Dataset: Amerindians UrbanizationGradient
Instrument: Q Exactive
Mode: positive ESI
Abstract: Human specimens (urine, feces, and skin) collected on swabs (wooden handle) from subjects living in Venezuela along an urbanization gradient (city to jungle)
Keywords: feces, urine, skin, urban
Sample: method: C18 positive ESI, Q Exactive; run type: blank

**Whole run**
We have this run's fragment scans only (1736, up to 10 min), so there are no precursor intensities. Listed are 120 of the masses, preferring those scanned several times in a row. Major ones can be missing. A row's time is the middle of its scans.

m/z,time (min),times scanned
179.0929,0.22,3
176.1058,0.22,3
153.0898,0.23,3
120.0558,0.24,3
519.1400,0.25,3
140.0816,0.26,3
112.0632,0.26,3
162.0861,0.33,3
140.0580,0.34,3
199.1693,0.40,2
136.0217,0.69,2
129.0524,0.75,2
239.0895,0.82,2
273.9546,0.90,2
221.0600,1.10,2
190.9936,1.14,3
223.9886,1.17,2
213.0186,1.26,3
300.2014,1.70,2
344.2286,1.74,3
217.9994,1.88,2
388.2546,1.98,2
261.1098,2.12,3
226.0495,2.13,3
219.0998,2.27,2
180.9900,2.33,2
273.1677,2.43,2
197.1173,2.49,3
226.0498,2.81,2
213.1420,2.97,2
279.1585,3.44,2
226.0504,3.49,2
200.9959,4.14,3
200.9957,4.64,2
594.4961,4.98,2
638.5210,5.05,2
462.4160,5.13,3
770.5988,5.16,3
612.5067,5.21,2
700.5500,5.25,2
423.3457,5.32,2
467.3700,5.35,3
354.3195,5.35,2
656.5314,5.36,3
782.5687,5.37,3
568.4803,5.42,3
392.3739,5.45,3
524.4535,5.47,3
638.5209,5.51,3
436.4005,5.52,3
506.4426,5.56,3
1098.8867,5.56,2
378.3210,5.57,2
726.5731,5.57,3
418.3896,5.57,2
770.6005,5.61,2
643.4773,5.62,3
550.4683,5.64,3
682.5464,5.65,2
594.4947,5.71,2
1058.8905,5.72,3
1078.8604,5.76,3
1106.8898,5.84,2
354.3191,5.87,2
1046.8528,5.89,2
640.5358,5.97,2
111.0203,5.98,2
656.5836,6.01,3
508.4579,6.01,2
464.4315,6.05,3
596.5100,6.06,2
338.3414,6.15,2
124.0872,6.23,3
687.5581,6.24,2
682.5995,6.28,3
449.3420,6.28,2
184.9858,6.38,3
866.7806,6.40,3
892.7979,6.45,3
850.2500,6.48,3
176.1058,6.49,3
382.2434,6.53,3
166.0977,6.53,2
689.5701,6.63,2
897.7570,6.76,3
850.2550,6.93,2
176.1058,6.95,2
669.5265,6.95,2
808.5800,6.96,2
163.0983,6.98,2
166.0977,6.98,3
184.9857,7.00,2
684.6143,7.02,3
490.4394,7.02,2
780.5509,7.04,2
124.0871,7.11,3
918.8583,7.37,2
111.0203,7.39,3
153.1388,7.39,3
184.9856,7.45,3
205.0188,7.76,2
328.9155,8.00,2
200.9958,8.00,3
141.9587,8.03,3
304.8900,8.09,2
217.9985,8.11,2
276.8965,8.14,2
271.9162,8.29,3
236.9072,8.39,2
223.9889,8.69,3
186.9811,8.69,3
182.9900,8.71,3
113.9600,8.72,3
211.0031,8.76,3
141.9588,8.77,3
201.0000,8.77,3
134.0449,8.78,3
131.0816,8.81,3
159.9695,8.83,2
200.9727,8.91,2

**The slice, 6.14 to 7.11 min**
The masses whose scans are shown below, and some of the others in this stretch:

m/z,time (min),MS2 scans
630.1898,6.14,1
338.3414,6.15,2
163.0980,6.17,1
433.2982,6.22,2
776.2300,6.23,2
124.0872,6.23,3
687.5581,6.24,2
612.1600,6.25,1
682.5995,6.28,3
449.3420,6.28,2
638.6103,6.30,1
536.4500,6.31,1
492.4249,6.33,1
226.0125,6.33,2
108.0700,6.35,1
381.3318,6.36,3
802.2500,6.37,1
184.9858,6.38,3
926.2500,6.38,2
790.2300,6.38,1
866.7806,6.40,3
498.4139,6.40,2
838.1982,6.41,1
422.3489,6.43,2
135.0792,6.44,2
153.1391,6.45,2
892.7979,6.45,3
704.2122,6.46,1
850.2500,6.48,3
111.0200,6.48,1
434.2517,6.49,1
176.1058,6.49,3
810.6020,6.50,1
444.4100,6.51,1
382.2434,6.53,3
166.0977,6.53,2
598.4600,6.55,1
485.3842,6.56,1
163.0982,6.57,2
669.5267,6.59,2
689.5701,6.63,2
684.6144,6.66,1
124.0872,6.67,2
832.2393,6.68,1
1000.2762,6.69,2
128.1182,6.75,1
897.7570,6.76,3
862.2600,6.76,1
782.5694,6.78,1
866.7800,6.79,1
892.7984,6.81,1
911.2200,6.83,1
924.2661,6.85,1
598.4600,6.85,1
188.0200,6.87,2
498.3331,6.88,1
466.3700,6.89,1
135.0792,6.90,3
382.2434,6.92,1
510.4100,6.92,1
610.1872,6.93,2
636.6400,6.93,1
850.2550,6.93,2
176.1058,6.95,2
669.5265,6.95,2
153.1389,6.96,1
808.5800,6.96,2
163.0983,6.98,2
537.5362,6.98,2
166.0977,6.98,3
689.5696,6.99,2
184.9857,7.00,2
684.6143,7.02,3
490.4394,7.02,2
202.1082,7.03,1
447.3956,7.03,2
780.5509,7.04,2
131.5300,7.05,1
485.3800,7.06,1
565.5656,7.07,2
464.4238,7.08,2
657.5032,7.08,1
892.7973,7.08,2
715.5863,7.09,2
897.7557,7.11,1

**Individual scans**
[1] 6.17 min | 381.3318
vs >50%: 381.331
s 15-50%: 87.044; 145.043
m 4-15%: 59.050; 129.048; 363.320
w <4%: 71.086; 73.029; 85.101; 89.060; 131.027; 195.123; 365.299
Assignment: Neutral losses: H2O to 363.320. Low-mass fragments fit 89.060 C4H9O2+, 87.044 C4H7O2+, 85.101 C6H13+, 73.029 C3H5O2+, 71.086 C5H11+, 59.050 C3H7O+.

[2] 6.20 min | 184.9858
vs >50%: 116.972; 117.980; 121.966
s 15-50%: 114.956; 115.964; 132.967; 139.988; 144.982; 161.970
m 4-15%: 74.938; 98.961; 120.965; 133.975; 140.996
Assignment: Reads as inorganic or metal-containing ion.

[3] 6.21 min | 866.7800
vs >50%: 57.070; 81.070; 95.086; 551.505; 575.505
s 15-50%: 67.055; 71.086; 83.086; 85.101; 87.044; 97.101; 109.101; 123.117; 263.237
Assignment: The ion is C53H104NO7+. Likely class: Glycerolipids.
Peak formulas, by exact mass: 57.070 C4H9+ | 67.055 C5H7+ | 71.086 C5H11+ | 81.070 C6H9+ | 83.086 C6H11+ | 85.101 C6H13+ | 87.044 C4H7O2+ | 95.086 C7H11+ | 97.101 C7H13+ | 109.101 C8H13+ | 123.117 C9H15+ | 263.237 C18H31O+ | 551.505 C35H67O4+

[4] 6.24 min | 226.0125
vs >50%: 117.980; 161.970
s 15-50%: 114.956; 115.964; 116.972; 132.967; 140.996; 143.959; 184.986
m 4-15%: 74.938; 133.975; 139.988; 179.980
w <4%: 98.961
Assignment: Reads as inorganic or metal-containing ion.

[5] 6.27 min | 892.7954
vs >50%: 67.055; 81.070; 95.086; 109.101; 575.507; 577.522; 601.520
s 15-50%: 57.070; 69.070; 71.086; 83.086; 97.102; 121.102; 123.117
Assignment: Tentatively CCCCCC=CCC=CCCCCCCCC(=O)OCC(CO)OC(=O)CCCCCCCC(CCCCCCCCC)OC(=O)CCCCCCCCCCCCCCC or a related isomer (C55H102O7, [M+NH4]+).
Peak formulas, by exact mass: 57.070 C4H9+ | 67.055 C5H7+ | 69.070 C5H9+ | 71.086 C5H11+ | 81.070 C6H9+ | 83.086 C6H11+ | 95.086 C7H11+ | 97.102 C7H13+ | 109.101 C8H13+ | 121.102 C9H13+ | 123.117 C9H15+ | 575.507 C37H67O4+ | 577.522 C37H69O4+

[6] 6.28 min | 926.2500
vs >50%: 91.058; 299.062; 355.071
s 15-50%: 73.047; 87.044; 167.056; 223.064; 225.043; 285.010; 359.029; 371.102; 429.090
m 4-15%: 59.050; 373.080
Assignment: Reads as siloxane background ion.

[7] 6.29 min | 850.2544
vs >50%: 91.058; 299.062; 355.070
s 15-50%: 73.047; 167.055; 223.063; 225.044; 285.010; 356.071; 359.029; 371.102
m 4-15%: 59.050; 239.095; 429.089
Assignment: Reads as siloxane background ion.

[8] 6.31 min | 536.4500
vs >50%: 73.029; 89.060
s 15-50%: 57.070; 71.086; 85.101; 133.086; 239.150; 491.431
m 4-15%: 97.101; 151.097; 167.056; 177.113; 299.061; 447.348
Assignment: Likely formula C29H58O7 ([M+NH4]+, ion C29H62NO7+). Likely class: Carboxylic acids and derivatives.
Peak formulas, by exact mass: 57.070 C4H9+ | 71.086 C5H11+ | 73.029 C3H5O2+ | 85.101 C6H13+ | 97.101 C7H13+ | 151.097 C6H15O4+ | 167.056 C5H11O6+ | 239.150 C10H23O6+ | 491.431 C28H59O6+

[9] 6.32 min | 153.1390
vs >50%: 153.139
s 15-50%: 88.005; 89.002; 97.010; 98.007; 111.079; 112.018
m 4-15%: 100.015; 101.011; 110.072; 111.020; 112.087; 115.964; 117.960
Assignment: Ion formula probably C9H17N2+. Another ion of the same compound would help confirm this. Some main peaks are unassigned, so the spectrum may be mixed.

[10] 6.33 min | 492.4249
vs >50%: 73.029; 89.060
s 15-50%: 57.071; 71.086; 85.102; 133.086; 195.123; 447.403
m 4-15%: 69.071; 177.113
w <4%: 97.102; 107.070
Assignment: Ion formula probably C27H58NO6+.
Peak formulas, by exact mass: 57.071 C4H9+ | 69.071 C5H9+ | 71.086 C5H11+ | 73.029 C3H5O2+ | 85.102 C6H13+ | 195.123 C8H19O5+ | 447.403 C26H55O5+

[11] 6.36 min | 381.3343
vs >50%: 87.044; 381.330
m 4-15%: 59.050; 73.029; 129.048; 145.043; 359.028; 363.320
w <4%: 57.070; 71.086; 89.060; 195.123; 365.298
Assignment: Candidate ion formulas, none certain: C24H45O3+, score 0.55. Assuming C24H45O3+: fragments: 87.044 C4H7O2+, 73.029 C3H5O2+, 59.050 C3H7O+.

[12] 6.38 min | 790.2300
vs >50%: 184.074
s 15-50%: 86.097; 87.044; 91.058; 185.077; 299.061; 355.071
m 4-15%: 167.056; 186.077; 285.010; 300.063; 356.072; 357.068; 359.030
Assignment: Low-mass fragments fit 87.044 C4H7O2+, 86.097 C5H12N+.

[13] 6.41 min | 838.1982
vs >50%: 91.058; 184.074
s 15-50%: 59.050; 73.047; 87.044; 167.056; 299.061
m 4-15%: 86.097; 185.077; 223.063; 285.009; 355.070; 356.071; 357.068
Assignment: Low-mass fragments fit 87.044 C4H7O2+, 86.097 C5H12N+, 59.050 C3H7O+.

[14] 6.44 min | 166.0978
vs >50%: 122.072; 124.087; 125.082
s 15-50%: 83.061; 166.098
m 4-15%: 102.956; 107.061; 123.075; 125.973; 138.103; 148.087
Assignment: Likely formula C8H11N3O ([M+H]+, ion C8H12N3O+).
Peak formulas, by exact mass: 83.061 C4H7N2+ | 107.061 C6H7N2+ | 122.072 C6H8N3+ | 124.087 C6H10N3+ | 138.103 C7H12N3+ | 148.087 C8H10N3+ | 166.098 C8H12N3O+ precursor
Structure candidates for C8H11N3O [M+H]+, most likely first: N-[(2-methylpyrimidin-4-yl)methyl]acetamide, CC(=O)NCc1ccnc(C)n1 (0.05) | CC(=O)Cc1cnc(C)nc1N (in silico) (0.05) | Cc1ncc(CCC=O)c(N)n1 (in silico) (0.03) | other (0.87)

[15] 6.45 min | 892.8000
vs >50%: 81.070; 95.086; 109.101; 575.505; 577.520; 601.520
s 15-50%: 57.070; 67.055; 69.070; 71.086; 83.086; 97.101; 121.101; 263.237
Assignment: Tentatively CCCCCC=CCC=CCCCCCCCC(=O)OCC(CO)OC(=O)CCCCCCCC(CCCCCCCCC)OC(=O)CCCCCCCCCCCCCCC or a related isomer (C55H102O7, [M+NH4]+).
Peak formulas, by exact mass: 57.070 C4H9+ | 67.055 C5H7+ | 69.070 C5H9+ | 71.086 C5H11+ | 81.070 C6H9+ | 83.086 C6H11+ | 95.086 C7H11+ | 97.101 C7H13+ | 109.101 C8H13+ | 121.101 C9H13+ | 263.237 C18H31O+ | 575.505 C37H67O4+ | 577.520 C37H69O4+

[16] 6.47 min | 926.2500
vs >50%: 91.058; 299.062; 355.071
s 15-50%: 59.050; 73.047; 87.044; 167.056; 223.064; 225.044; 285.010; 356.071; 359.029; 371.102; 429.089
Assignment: Reads as siloxane background ion.

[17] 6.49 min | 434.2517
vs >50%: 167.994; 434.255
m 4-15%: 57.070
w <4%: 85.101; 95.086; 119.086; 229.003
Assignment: Ion formula probably C25H40NOS2+.
Peak formulas, by exact mass: 57.070 C4H9+ | 119.086 C9H11+ | 167.994 C7H6NS2+ | 434.255 C25H40NOS2+ precursor
Structure candidates for C25H39NOS2 [M+H]+, most likely first: CCCCCCCCCCCCCCCCCC(=O)Sc1nc2ccccc2s1 (in silico) (0.11) | other (0.89)

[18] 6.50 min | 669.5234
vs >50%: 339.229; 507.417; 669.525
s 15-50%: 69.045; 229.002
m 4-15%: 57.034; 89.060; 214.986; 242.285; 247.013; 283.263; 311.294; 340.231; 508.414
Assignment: Low-mass fragments fit 89.060 C4H9O2+, 69.045 C3H5N2+, 57.034 C3H5O+.

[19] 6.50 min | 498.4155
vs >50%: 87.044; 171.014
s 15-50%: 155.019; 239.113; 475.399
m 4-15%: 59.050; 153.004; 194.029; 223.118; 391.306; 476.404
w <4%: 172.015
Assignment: Low-mass fragments fit 87.044 C4H7O2+, 59.050 C3H7O+.

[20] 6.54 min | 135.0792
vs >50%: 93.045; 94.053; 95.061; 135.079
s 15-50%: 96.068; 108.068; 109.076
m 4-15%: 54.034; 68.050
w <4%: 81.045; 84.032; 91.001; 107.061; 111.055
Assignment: Neutral losses: HCN to 108.068. Low-mass fragments fit 95.061 C5H7N2+, 68.050 C4H6N+.

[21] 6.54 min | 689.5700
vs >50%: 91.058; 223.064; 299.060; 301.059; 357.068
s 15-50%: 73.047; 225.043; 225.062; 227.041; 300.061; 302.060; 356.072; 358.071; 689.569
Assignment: The ion is C41H78NaO6+. A better scan would help confirm this. Some main peaks are unassigned, so the spectrum may be mixed.

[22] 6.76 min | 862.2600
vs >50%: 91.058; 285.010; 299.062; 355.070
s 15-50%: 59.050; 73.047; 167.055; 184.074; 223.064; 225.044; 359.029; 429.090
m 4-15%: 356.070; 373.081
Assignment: Reads as siloxane background ion.

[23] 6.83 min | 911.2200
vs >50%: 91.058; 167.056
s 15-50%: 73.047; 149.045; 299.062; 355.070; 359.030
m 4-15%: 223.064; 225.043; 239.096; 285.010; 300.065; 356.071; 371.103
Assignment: Reads as siloxane background ion.

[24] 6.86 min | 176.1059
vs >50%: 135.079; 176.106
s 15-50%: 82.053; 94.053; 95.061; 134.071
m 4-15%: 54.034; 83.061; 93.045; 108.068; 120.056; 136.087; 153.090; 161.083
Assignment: Ion formula probably C9H15NNaO+. Another ion of the same compound would help confirm this.
Peak formulas, by exact mass: 54.034 C3H4N+ | 176.106 C9H15NNaO+ precursor

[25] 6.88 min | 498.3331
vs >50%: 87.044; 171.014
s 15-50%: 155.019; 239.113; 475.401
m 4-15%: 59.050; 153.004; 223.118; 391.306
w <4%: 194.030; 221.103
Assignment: Ion formula probably C23H48NO10+. A better scan would help confirm this.
Peak formulas, by exact mass: 59.050 C3H7O+ | 87.044 C4H7O2+ | 223.118 C9H19O6+ | 239.113 C9H19O7+ | 391.306 C21H43O6+

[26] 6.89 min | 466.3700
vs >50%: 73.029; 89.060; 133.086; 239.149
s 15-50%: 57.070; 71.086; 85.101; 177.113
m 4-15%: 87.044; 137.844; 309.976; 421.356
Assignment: Ion formula probably C24H52NO7+. A better scan would help confirm this.
Peak formulas, by exact mass: 57.070 C4H9+ | 71.086 C5H11+ | 73.029 C3H5O2+ | 85.101 C6H13+ | 87.044 C4H7O2+ | 239.149 C10H23O6+ | 421.356 C23H49O6+

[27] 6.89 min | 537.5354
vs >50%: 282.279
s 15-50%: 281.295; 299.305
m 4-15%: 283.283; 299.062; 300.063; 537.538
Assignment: [M+H]+ of C34H68N2O2; probably N-[2-(hexadecanoylamino)ethyl]hexadecanamide, CCCCCCCCCCCCCCCC(=O)NCCNC(=O)CCCCCCCCCCCCCCC or a near isomer. Likely class: Fatty Acyls.
Peak formulas, by exact mass: 281.295 C18H37N2+ | 282.279 C18H36NO+ | 299.305 C18H39N2O+ | 537.538 C34H69N2O2+ precursor

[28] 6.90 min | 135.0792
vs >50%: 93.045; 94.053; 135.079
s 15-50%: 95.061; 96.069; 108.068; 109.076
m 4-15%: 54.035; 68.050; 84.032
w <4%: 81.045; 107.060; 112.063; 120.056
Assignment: Neutral losses: HCN to 108.068. Low-mass fragments fit 95.061 C5H7N2+, 68.050 C4H6N+.

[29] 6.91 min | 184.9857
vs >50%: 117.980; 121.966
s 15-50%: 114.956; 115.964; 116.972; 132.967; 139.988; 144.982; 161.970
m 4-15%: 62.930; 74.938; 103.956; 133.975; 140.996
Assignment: Reads as inorganic or metal-containing ion.

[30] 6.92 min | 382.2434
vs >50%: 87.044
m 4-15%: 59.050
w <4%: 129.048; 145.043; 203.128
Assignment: Likely formula C17H32O8 ([M+NH4]+, ion C17H36NO8+). A better scan would help confirm this.
Peak formulas, by exact mass: 59.050 C3H7O+ | 87.044 C4H7O2+

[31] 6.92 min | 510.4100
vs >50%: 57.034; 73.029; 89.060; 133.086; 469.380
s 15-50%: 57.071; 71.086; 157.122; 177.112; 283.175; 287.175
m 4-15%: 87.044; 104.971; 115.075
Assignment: Low-mass fragments fit 89.060 C4H9O2+, 87.044 C4H7O2+, 73.029 C3H5O2+, 71.086 C5H11+, 57.071 C4H9+, 57.034 C3H5O+.

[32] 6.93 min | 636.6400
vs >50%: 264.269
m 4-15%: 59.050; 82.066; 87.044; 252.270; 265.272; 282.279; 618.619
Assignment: Low-mass fragments fit 87.044 C4H7O2+, 82.066 C5H8N+, 59.050 C3H7O+. Candidate ion formulas, none certain: C45H82N+, score 0.10; C40H82N3O2+, score 0.08.

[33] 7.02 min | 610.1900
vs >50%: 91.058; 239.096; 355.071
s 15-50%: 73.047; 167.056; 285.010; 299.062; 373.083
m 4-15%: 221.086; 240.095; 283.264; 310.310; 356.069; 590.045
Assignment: Reads as siloxane background ion.

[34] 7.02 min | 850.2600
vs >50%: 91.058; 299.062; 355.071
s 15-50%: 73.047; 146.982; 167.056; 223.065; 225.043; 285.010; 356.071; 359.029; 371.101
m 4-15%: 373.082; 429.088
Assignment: Reads as siloxane background ion.

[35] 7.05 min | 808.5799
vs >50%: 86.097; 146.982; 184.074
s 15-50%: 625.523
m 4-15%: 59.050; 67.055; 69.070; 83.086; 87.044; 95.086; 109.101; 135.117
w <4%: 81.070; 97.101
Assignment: Ion C44H84NNaO8P+; neutral C44H84NO8P, RDBE 4; structure open.
Peak formulas, by exact mass: 59.050 C3H7O+ | 67.055 C5H7+ | 69.070 C5H9+ | 83.086 C6H11+ | 86.097 C5H12N+ | 87.044 C4H7O2+ | 95.086 C7H11+ | 109.101 C8H13+ | 135.117 C10H15+ | 146.982 C2H5NaO4P+

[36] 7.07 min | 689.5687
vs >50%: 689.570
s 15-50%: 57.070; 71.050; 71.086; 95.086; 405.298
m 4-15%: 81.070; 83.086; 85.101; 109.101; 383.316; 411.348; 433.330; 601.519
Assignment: Ion formula probably C41H78NaO6+.
Peak formulas, by exact mass: 57.070 C4H9+ | 71.050 C4H7O+ | 71.086 C5H11+ | 81.070 C6H9+ | 83.086 C6H11+ | 85.101 C6H13+ | 95.086 C7H11+ | 109.101 C8H13+ | 405.298 C23H42NaO4+ | 433.330 C25H46NaO4+ | 689.570 C41H78NaO6+ precursor

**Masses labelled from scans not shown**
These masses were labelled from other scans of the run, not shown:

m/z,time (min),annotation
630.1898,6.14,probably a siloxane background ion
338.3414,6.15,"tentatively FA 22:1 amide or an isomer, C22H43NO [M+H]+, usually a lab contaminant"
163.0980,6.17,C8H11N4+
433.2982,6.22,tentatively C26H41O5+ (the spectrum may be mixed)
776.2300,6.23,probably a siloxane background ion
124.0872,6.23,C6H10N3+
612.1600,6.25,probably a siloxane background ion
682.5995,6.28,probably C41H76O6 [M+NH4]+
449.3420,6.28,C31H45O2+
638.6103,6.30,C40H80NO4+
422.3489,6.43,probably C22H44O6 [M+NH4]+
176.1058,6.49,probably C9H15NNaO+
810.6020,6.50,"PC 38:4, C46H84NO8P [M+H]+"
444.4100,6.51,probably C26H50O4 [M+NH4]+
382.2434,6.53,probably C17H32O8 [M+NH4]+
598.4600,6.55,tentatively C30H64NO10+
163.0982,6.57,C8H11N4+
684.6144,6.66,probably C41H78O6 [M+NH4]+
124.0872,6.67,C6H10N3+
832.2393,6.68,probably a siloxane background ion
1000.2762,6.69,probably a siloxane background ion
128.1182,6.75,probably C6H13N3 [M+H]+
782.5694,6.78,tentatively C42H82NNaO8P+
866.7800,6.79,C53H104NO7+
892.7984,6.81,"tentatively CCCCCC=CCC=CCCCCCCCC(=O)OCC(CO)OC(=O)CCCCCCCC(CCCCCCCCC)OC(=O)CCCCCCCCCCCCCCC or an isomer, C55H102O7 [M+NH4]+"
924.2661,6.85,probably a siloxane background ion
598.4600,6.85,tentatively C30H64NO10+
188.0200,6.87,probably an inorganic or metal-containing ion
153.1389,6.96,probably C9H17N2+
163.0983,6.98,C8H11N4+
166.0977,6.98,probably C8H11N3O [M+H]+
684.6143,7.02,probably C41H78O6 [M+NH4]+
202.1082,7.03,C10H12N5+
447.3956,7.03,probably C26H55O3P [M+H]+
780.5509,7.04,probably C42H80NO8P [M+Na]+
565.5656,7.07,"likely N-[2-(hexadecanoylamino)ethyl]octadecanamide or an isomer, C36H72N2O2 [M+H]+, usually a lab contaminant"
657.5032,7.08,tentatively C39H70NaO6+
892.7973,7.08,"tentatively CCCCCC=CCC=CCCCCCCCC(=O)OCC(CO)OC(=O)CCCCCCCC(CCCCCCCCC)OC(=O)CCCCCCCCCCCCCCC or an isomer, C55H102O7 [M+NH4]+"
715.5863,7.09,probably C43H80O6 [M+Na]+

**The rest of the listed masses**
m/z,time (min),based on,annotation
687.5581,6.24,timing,probably [M+Na]+ of the molecule that gives 682.5995 (C41H76O6)
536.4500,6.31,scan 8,probably C29H58O7 [M+NH4]+
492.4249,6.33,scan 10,tentatively C27H58NO6+
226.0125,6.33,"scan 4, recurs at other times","probably an inorganic or metal-containing ion (perhaps background, or a peak's tail)"
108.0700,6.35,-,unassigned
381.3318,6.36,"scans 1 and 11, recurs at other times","unassigned (perhaps background, or a peak's tail)"
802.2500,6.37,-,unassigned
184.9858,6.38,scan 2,probably an inorganic or metal-containing ion
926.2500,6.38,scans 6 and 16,probably a siloxane background ion
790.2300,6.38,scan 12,unassigned
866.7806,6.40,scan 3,C53H104NO7+
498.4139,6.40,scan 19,unassigned
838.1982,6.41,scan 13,unassigned
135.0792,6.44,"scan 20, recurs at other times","unassigned (perhaps background, or a peak's tail)"
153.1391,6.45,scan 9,tentatively C9H17N2+ (the spectrum may be mixed)
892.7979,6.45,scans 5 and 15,"tentatively CCCCCC=CCC=CCCCCCCCC(=O)OCC(CO)OC(=O)CCCCCCCC(CCCCCCCCC)OC(=O)CCCCCCCCCCCCCCC or an isomer, C55H102O7 [M+NH4]+"
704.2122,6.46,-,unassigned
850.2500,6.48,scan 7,probably a siloxane background ion
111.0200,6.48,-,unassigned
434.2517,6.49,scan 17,tentatively C25H40NOS2+
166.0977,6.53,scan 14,probably C8H11N3O [M+H]+
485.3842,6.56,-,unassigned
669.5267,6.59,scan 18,unassigned
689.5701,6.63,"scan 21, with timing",probably [M+Na]+ of the molecule that gives 684.6144 (C41H78O6)
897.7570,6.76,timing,probably [M+Na]+ of the molecule that gives 892.7984 (C55H102O7)
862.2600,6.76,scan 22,probably a siloxane background ion
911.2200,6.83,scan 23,probably a siloxane background ion
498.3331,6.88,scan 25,tentatively C23H48NO10+
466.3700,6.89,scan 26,tentatively C24H52NO7+
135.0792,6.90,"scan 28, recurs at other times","unassigned (perhaps background, or a peak's tail)"
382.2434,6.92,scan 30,probably C17H32O8 [M+NH4]+
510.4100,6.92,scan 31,unassigned
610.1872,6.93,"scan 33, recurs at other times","probably a siloxane background ion (perhaps background, or a peak's tail)"
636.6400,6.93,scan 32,unassigned
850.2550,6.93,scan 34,probably a siloxane background ion
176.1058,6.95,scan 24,tentatively C9H15NNaO+
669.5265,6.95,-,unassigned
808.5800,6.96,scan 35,C44H84NNaO8P+
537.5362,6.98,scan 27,"likely N-[2-(hexadecanoylamino)ethyl]hexadecanamide or an isomer, C34H68N2O2 [M+H]+, usually a lab contaminant"
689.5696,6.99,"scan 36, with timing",probably [M+Na]+ of the molecule that gives 684.6143 (C41H78O6)
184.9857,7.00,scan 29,probably an inorganic or metal-containing ion
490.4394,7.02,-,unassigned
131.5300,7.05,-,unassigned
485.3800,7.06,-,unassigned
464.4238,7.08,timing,probably [M+NH4]+ of the molecule that gives 447.3956 (C26H55O3P)
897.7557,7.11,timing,probably [M+Na]+ of the molecule that gives 892.7973 (C55H102O7)

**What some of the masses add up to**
- At 6.28 min, 2 masses probably come from one molecule, C41H76O6: 682.5995 [M+NH4]+ and 687.5581 [M+Na]+.
- At 6.66 min, 2 masses probably come from one molecule, C41H78O6: 684.6144 [M+NH4]+ and 689.5701 [M+Na]+.
- At 6.81 min, 2 masses probably come from one molecule, tentatively CCCCCC=CCC=CCCCCCCCC(=O)OCC(CO)OC(=O)CCCCCCCC(CCCCCCCCC)OC(=O)CCCCCCCCCCCCCCC or an isomer (C55H102O7): 892.7984 [M+NH4]+ and 897.7570 [M+Na]+.
- At 7.02 min, 2 masses probably come from one molecule, C41H78O6: 684.6143 [M+NH4]+ and 689.5696 [M+Na]+.
- At 7.03 min, 2 masses probably come from one molecule, C26H55O3P: 447.3956 [M+H]+ and 464.4238 [M+NH4]+.
- At 7.08 min, 2 masses probably come from one molecule, tentatively CCCCCC=CCC=CCCCCCCCC(=O)OCC(CO)OC(=O)CCCCCCCC(CCCCCCCCC)OC(=O)CCCCCCCCCCCCCCC or an isomer (C55H102O7): 892.7973 [M+NH4]+ and 897.7557 [M+Na]+.